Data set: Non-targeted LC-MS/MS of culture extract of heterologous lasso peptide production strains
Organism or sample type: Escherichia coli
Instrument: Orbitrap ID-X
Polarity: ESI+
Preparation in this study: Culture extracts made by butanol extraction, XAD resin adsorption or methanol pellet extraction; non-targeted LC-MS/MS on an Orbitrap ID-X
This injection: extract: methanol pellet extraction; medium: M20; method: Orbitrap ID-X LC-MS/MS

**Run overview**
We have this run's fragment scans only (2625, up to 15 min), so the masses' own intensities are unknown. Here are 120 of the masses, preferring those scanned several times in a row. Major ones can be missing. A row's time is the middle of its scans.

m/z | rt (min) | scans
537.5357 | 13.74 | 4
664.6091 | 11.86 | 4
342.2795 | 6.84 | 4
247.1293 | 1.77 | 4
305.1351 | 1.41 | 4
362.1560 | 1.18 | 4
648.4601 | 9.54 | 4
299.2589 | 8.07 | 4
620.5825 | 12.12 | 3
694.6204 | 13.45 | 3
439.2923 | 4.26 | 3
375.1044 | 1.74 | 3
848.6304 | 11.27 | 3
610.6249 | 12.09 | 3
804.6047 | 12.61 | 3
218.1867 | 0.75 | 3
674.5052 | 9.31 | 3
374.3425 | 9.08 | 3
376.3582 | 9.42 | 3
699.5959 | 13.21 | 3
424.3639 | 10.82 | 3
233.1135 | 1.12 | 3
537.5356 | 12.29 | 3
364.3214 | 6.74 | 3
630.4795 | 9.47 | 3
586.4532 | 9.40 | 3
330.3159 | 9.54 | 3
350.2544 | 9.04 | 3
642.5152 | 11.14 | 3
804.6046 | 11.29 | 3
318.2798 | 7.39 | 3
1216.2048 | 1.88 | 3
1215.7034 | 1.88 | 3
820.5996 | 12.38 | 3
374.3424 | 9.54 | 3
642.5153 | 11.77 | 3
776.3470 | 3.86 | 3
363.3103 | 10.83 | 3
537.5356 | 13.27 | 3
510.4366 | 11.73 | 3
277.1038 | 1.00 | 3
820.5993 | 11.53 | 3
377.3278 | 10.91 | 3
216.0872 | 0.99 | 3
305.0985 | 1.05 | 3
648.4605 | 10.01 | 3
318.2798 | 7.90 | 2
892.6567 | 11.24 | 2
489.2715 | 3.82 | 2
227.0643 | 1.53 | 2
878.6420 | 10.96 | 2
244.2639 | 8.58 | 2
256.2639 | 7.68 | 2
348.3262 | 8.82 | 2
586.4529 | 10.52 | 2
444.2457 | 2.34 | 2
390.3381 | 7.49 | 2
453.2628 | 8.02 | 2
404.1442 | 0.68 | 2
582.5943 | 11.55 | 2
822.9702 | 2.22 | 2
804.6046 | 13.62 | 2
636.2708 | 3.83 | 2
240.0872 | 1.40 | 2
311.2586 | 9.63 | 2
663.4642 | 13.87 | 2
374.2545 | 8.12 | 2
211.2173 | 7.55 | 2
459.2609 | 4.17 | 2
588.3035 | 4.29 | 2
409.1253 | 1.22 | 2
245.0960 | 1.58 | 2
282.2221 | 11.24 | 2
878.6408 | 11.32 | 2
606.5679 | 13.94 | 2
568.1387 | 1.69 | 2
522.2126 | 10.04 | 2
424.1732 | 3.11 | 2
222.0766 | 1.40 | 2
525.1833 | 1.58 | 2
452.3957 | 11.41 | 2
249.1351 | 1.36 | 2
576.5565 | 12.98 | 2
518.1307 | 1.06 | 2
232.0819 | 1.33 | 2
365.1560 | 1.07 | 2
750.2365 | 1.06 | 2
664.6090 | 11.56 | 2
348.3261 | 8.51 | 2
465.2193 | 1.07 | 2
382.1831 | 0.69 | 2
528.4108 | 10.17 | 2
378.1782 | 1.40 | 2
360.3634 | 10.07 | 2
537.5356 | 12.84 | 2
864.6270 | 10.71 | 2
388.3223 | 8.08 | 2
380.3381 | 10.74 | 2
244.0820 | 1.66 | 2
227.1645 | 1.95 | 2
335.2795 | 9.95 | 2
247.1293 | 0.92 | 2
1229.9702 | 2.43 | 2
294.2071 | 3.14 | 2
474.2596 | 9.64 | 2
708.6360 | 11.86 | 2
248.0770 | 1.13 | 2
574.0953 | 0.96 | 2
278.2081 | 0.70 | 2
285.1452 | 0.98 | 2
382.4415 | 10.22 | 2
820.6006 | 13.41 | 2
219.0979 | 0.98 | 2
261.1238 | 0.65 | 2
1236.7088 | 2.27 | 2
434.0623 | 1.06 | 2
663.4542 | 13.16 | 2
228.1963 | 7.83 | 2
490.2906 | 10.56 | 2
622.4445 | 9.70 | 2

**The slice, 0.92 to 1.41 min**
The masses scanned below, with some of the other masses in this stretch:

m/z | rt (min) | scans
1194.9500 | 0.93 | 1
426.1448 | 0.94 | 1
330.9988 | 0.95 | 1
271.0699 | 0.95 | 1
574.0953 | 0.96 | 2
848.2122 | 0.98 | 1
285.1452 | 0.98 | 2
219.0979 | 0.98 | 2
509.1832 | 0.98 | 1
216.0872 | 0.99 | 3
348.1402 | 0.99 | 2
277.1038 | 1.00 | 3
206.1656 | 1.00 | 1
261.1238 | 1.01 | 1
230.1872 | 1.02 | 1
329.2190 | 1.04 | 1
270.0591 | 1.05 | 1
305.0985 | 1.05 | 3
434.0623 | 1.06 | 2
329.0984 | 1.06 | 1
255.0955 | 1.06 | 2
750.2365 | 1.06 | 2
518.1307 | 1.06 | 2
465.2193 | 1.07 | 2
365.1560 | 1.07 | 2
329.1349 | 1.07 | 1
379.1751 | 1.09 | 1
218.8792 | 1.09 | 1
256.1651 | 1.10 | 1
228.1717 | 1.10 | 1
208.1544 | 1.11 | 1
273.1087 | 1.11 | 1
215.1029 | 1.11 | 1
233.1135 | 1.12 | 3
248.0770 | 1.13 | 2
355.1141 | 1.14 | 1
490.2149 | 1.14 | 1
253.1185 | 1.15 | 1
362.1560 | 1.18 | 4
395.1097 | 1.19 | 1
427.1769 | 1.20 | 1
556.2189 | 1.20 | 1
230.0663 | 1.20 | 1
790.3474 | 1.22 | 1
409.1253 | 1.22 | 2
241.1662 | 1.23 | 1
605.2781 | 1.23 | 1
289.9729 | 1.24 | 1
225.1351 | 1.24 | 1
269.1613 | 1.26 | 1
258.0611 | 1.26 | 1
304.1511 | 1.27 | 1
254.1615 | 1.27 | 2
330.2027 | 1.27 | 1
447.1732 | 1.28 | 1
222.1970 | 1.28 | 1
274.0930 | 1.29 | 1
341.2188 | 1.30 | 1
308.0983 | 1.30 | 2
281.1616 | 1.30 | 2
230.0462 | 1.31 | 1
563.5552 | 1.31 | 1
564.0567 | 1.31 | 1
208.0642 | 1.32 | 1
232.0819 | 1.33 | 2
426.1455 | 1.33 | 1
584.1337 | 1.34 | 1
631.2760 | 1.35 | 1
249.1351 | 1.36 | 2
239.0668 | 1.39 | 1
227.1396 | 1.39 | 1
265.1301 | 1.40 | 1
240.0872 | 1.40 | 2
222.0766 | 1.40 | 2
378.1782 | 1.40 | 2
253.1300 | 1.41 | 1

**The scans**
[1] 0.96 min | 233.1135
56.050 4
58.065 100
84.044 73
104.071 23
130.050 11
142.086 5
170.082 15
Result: Ion formula C9H17N2O5+; adduct and structure open. Class: Carboxylic acids and derivatives.

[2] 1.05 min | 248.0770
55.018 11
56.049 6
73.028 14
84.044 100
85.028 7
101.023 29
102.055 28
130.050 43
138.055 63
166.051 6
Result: Fragment formulas: 138.055 C7H8NO2+, 130.050 C5H8NO3+, 102.055 C4H8NO2+, 101.023 C4H5O3+, 84.044 C4H6NO+, 73.028 C3H5O2+. Tentatively N(2)-Succinylglutamate, O=C(O)CCC(=O)NC(CCC(=O)O)C(=O)O (C9H13NO7, [M+H]+). Class: Carboxylic acids and derivatives.
Ranked candidates for C9H13NO7 [M+H]+: N(2)-Succinylglutamate, O=C(O)CCC(=O)NC(CCC(=O)O)C(=O)O: 63%; other: 37%

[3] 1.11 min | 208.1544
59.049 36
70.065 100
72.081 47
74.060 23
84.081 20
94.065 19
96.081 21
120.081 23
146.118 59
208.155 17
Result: Ion formula C9H22NO4+; adduct and structure open.
Ranked candidates for C9H22NO4 [M]+: tris(2-hydroxyethyl)-(2-hydroxypropyl)azanium, CC(O)C[N+](CCO)(CCO)CCO: 19%; other: 81%

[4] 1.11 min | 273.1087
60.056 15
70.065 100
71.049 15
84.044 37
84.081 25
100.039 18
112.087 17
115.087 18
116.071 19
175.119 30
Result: Ion formula probably C11H17N2O6+. Class: Carboxylic acids and derivatives.

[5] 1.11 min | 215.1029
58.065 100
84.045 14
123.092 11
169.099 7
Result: Likely formula C9H14N2O4 ([M+H]+, ion C9H15N2O4+). Class: Carboxylic acids and derivatives.

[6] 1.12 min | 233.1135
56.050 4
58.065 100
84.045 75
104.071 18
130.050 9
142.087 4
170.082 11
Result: Peaks explained: 170.082 C8H12NO3+, 130.050 C5H8NO3+, 104.071 C4H10NO2+, 84.045 C4H6NO+, 58.065 C3H8N+. Ion formula C9H17N2O5+; adduct and structure open. Class: Carboxylic acids and derivatives.

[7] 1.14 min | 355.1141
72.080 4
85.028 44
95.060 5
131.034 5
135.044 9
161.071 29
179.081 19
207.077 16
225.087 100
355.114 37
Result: Ranked ion formulas (unconfirmed): C15H19N2O8+ 0.89. The first would be C15H18N2O8 as [M+H]+. Neutral losses: C6H8O6 to 179.081. Small ions: 85.028 C4H5O2+.

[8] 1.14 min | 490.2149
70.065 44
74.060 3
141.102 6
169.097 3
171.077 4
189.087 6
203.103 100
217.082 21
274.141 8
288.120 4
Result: Assigned product ions: 217.082 C8H13N2O5+, 203.103 C8H15N2O4+, 189.087 C7H13N2O4+, 141.102 C7H13N2O+, 70.065 C4H8N+. Likely formula C19H31N5O10 ([M+H]+, ion C19H32N5O10+). Class: Polypeptides.

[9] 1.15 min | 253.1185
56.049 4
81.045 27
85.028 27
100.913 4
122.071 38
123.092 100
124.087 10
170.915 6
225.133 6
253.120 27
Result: Ion formula probably C12H17N2O4+.
Ranked candidates for C12H16N2O4 [M+H]+: (2-oxooxolan-3-yl) 4-amino-1-propylpyrrole-2-carboxylate, CCCn1cc(N)cc1C(=O)OC1CCOC1=O: 14%; other: 86%

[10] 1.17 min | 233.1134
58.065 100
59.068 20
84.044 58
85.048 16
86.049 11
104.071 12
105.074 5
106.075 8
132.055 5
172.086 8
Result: Ion formula C9H17N2O5+; adduct and structure open. Another ion of the same compound would help confirm this.

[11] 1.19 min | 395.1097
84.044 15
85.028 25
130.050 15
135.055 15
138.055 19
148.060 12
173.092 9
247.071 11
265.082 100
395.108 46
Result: Ranked ion formulas (unconfirmed): C18H23N2O4S2+ 0.49; C17H19N2O9+ 0.40. Small ions: 173.092 C7H13N2O3+, 138.055 C7H8NO2+, 130.050 C5H8NO3+, 85.028 C4H5O2+, 84.044 C4H6NO+.

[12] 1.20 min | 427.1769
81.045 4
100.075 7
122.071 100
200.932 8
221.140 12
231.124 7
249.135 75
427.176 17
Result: Ranked ion formulas (unconfirmed): C25H23N4O3+ 0.40. Small ions: 122.071 C6H8N3+, 100.075 C5H10NO+.

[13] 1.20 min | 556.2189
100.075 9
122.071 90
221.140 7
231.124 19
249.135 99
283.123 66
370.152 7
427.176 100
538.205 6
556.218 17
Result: Peaks explained: 427.176 C17H27N6O5S+, 249.135 C12H17N4O2+. Likely formula C22H33N7O8S ([M+H]+, ion C22H34N7O8S+).
Ranked candidates for C22H33N7O8S [M+H]+: CC(=C(CCO)SCC(NC(=O)CCC(N)C(=O)O)C(=O)NCC(=O)O)N(C=O)Cc1cnc(C)nc1N (in silico): 13%; other: 87%

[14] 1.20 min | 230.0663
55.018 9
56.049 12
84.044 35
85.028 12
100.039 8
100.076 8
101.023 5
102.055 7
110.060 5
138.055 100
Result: Assigned ions: 138.055 C7H8NO2+, 100.039 C4H6NO2+, 85.028 C4H5O2+, 84.044 C4H6NO+, 56.049 C3H6N+, 55.018 C3H3O+. Ion formula C9H12NO6+; adduct and structure open. Class: Carboxylic acids and derivatives.

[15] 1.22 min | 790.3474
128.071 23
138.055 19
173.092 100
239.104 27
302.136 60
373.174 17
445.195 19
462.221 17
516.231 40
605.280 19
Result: Tentatively CC(=O)NC1C2OCC(O2)C(O)C1OC(C)C(=O)NC(C)C(=O)NC(CCC(=O)NC(CCCC(N)C(=O)O)C(=O)NC(C)C(=O)NC(C)C(=O)O)C(=O)O or a related isomer (C32H51N7O16, [M+H]+). Class: Carboxylic acids and derivatives.
Ranked candidates: CC(=O)NC1C2OCC(O2)C(O)C1OC(C)C(=O)NC(C)C(=O)NC(CCC(=O)NC(CCCC(N)C(=O)O)C(=O)NC(C)C(=O)NC(C)C(=O)O)C(=O)O as [M+H]+: 6%; CC(=O)NC1C(O)OC(CO)C(O)C1OC(C)C(=O)NC(C)C(=O)NC(CCC(=O)NC(CCCC(N)C(=O)O)C(=O)NC(C)C(=O)NC(C)C(=O)O)C(=O)O as [M+H-H2O]+: 4%; other: 90%

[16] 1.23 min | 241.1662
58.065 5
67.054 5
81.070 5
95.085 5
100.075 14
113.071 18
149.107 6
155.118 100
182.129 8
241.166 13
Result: Ranked ion formulas (unconfirmed): C11H21N4O2+ 0.55. Small ions: 155.118 C8H15N2O+, 149.107 C9H13N2+, 113.071 C5H9N2O+, 100.075 C5H10NO+, 95.085 C7H11+.

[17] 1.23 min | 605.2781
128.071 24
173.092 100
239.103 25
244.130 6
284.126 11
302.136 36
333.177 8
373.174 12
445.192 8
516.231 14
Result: Tentatively CC(O)C(=O)NC(C)C(=O)NC(CCC(=O)NC(CCCC(N)C(=O)O)C(=O)NC(C)C(=O)NC(C)C(=O)O)C(=O)O or a related isomer (C24H40N6O12, [M+H]+). Class: Carboxylic acids and derivatives.
Ranked candidates for C24H40N6O12 [M+H]+: CC(O)C(=O)NC(C)C(=O)NC(CCC(=O)NC(CCCC(N)C(=O)O)C(=O)NC(C)C(=O)NC(C)C(=O)O)C(=O)O: 39%; other: 61%

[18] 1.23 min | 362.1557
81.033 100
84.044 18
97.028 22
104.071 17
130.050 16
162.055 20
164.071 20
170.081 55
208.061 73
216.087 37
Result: Likely formula C14H23N3O8 ([M+H]+, ion C14H24N3O8+). Class: Carboxylic acids and derivatives. This scan alone may not settle the call.

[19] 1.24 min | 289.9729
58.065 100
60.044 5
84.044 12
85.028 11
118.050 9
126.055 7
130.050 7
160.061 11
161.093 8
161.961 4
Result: Small ions: 85.028 C4H5O2+, 84.044 C4H6NO+, 58.065 C3H8N+.

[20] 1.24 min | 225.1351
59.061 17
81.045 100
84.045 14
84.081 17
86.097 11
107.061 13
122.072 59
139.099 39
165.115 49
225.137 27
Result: Peaks explained: 122.072 C6H8N3+, 81.045 C4H5N2+. Likely formula C10H16N4O2 ([M+H]+, ion C10H17N4O2+). Class: Diazines.
Ranked candidates for C10H16N4O2 [M+H]+: CCC(O)C(=O)NCc1cnc(C)nc1N (in silico): 15%; other: 85%

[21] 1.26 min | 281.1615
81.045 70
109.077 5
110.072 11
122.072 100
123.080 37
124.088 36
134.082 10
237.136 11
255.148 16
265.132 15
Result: Likely formula C13H20N4O3 ([M+H]+, ion C13H21N4O3+). Class: Carboxylic acids and derivatives. This scan alone may not settle the call.

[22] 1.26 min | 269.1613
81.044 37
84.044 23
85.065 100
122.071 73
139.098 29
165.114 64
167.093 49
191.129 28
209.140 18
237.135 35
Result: Ion formula probably C12H21N4O3+.

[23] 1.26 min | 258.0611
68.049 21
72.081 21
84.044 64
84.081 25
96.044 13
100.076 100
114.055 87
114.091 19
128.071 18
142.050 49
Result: Assigned product ions: 114.055 C5H8NO2+, 84.044 C4H6NO+. Ion formula probably C10H12NO7+.

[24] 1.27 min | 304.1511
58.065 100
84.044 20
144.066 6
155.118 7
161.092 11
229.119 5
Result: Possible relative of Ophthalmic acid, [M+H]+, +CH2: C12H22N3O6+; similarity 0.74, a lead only. Ranked ion formulas (unconfirmed): C12H22N3O6+ 0.54. The first would be C12H21N3O6 as [M+H]+. Small ions: 161.092 C6H13N2O3+, 155.118 C8H15N2O+, 144.066 C6H10NO3+, 84.044 C4H6NO+, 58.065 C3H8N+.

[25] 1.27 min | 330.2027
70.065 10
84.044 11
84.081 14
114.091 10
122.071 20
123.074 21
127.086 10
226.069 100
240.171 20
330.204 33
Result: Ion formula probably C15H28N3O5+. Another ion of the same compound would help confirm this. Some main peaks are unassigned, so the spectrum may be mixed.

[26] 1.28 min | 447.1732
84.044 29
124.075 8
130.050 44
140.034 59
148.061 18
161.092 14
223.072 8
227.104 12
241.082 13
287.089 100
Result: Ranked ion formulas (unconfirmed): C17H27N4O10+ 0.22. Small ions: 161.092 C6H13N2O3+, 148.061 C5H10NO4+, 140.034 C6H6NO3+, 130.050 C5H8NO3+, 84.044 C4H6NO+.

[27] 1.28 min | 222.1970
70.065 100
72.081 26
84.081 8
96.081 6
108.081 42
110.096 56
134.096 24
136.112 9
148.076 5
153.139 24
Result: Assigned product ions: 110.096 C7H12N+, 70.065 C4H8N+. Ion formula C13H24N3+; adduct and structure open.

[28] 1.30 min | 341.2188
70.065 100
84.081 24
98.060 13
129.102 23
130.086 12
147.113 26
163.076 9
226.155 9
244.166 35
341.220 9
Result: Assigned product ions: 147.113 C6H15N2O2+, 84.081 C5H10N+, 70.065 C4H8N+. [M+H]+, C16H28N4O4, NCCCCC(NC(=O)C1CCCN1C(=O)C1CCCN1)C(=O)O, prolylprolyllysine [level 2]. Class: Organic Polymers > Polypeptides.

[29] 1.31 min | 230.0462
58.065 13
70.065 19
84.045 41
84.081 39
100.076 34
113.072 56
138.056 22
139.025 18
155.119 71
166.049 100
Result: Ion formula C7H13NNaO4S+; adduct and structure open. Another ion of the same compound would help confirm this.

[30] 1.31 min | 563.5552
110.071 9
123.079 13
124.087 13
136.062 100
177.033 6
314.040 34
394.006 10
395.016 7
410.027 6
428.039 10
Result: Small ions: 124.087 C6H10N3+, 110.071 C5H8N3+.

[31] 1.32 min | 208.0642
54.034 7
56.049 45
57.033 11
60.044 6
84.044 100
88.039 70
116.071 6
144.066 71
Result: Likely formula C7H13NO4S ([M+H]+, ion C7H14NO4S+).

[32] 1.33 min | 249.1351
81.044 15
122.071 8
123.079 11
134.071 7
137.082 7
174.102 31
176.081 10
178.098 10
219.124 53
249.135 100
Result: Ion formula probably C12H17N4O2+.

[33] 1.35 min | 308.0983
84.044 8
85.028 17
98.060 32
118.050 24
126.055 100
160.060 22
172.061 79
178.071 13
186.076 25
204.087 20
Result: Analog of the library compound (O=C(O)CCC(=O)OCCC(NC(CCC(=O)O)C(=O)O)C(=O)O); mass difference -42.0106, -C2H2O. (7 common, 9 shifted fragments) That gives C11H17NO9 ([M+H]+). The scaffold is a hypothesis.

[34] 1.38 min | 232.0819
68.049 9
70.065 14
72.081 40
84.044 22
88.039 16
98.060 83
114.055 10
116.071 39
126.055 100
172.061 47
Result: Likely formula C9H13NO6 ([M+H]+, ion C9H14NO6+). Class: Carboxylic acids and derivatives.

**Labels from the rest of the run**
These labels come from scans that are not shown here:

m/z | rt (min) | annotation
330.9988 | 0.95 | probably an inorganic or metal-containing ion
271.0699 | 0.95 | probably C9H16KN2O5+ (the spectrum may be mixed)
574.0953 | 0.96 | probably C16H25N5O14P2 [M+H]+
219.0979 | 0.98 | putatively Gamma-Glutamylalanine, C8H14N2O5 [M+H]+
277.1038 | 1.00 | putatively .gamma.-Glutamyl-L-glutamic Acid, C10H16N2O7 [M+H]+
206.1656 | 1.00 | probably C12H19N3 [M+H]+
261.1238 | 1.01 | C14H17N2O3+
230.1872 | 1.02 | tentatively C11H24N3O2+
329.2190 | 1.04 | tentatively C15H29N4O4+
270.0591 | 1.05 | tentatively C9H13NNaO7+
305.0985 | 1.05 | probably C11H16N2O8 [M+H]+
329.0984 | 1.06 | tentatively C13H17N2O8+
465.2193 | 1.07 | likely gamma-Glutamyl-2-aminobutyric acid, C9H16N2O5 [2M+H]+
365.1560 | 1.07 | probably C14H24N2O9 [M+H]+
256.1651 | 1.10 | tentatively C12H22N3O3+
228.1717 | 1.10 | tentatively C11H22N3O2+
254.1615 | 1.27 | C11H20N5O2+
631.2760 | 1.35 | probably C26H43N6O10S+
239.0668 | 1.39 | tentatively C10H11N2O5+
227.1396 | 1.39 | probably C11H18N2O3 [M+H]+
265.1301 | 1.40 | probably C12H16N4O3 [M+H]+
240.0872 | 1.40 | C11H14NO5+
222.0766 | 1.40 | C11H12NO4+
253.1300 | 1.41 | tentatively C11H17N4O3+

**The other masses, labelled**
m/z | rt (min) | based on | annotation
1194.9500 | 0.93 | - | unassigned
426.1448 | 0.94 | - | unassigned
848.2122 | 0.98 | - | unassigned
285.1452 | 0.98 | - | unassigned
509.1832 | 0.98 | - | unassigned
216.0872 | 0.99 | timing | probably [M+H-NH3]+ of the molecule that gives 465.2193 (likely gamma-Glutamyl-2-aminobutyric acid)
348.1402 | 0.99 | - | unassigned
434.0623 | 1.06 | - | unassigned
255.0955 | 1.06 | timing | probably [M+Na]+ of the molecule that gives 465.2193 (likely gamma-Glutamyl-2-aminobutyric acid)
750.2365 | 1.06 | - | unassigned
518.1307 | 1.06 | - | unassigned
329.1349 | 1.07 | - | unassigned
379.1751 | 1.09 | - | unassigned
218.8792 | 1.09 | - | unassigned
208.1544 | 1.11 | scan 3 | C9H22NO4+
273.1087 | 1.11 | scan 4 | tentatively C11H17N2O6+
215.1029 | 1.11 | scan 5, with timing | probably [M+H-H2O]+ of the molecule that gives 465.2193 (likely gamma-Glutamyl-2-aminobutyric acid)
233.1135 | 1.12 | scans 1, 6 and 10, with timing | probably [M+H]+ of the molecule that gives 465.2193 (likely gamma-Glutamyl-2-aminobutyric acid)
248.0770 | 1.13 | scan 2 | tentatively N(2)-Succinylglutamate, C9H13NO7 [M+H]+
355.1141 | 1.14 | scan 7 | unassigned
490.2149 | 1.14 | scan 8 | probably C19H31N5O10 [M+H]+
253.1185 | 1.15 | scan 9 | tentatively C12H17N2O4+
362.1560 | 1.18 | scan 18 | probably C14H23N3O8 [M+H]+
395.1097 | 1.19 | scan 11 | unassigned
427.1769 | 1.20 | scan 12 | unassigned
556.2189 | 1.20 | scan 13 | probably C22H33N7O8S [M+H]+
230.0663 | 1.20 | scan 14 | C9H12NO6+
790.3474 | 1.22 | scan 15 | tentatively CC(=O)NC1C2OCC(O2)C(O)C1OC(C)C(=O)NC(C)C(=O)NC(CCC(=O)NC(CCCC(N)C(=O)O)C(=O)NC(C)C(=O)NC(C)C(=O)O)C(=O)O or an isomer, C32H51N7O16 [M+H]+
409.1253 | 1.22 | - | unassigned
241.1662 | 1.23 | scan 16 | unassigned
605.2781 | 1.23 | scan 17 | tentatively CC(O)C(=O)NC(C)C(=O)NC(CCC(=O)NC(CCCC(N)C(=O)O)C(=O)NC(C)C(=O)NC(C)C(=O)O)C(=O)O or an isomer, C24H40N6O12 [M+H]+
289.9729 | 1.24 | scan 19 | unassigned
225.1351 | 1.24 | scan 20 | probably C10H16N4O2 [M+H]+
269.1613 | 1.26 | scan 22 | tentatively C12H21N4O3+
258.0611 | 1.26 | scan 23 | tentatively C10H12NO7+
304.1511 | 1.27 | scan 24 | unassigned
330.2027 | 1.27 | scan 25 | tentatively C15H28N3O5+ (the spectrum may be mixed)
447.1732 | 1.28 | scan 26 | unassigned
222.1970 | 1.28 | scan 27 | C13H24N3+
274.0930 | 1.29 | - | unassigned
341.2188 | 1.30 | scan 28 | putatively prolylprolyllysine, C16H28N4O4 [M+H]+
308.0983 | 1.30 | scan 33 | probably C11H17NO9 [M+H]+
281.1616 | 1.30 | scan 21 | probably C13H20N4O3 [M+H]+
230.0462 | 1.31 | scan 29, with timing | probably [M+Na]+ of the molecule that gives 208.0642 (C7H13NO4S)
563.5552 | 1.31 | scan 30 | unassigned
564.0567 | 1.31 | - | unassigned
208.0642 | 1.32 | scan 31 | probably C7H13NO4S [M+H]+
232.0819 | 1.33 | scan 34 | probably C9H13NO6 [M+H]+
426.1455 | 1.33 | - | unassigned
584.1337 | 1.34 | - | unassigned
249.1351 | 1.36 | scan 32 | tentatively C12H17N4O2+
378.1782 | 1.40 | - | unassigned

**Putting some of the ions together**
- At 1.07 min, 5 masses probably come from one molecule, likely gamma-Glutamyl-2-aminobutyric acid (C9H16N2O5): 465.2193 [2M+H]+, 233.1135 [M+H]+, 255.0955 [M+Na]+, 215.1029 [M+H-H2O]+ and 216.0872 [M+H-NH3]+.
- At 1.32 min, 2 masses probably come from one molecule, C7H13NO4S: 208.0642 [M+H]+ and 230.0462 [M+Na]+.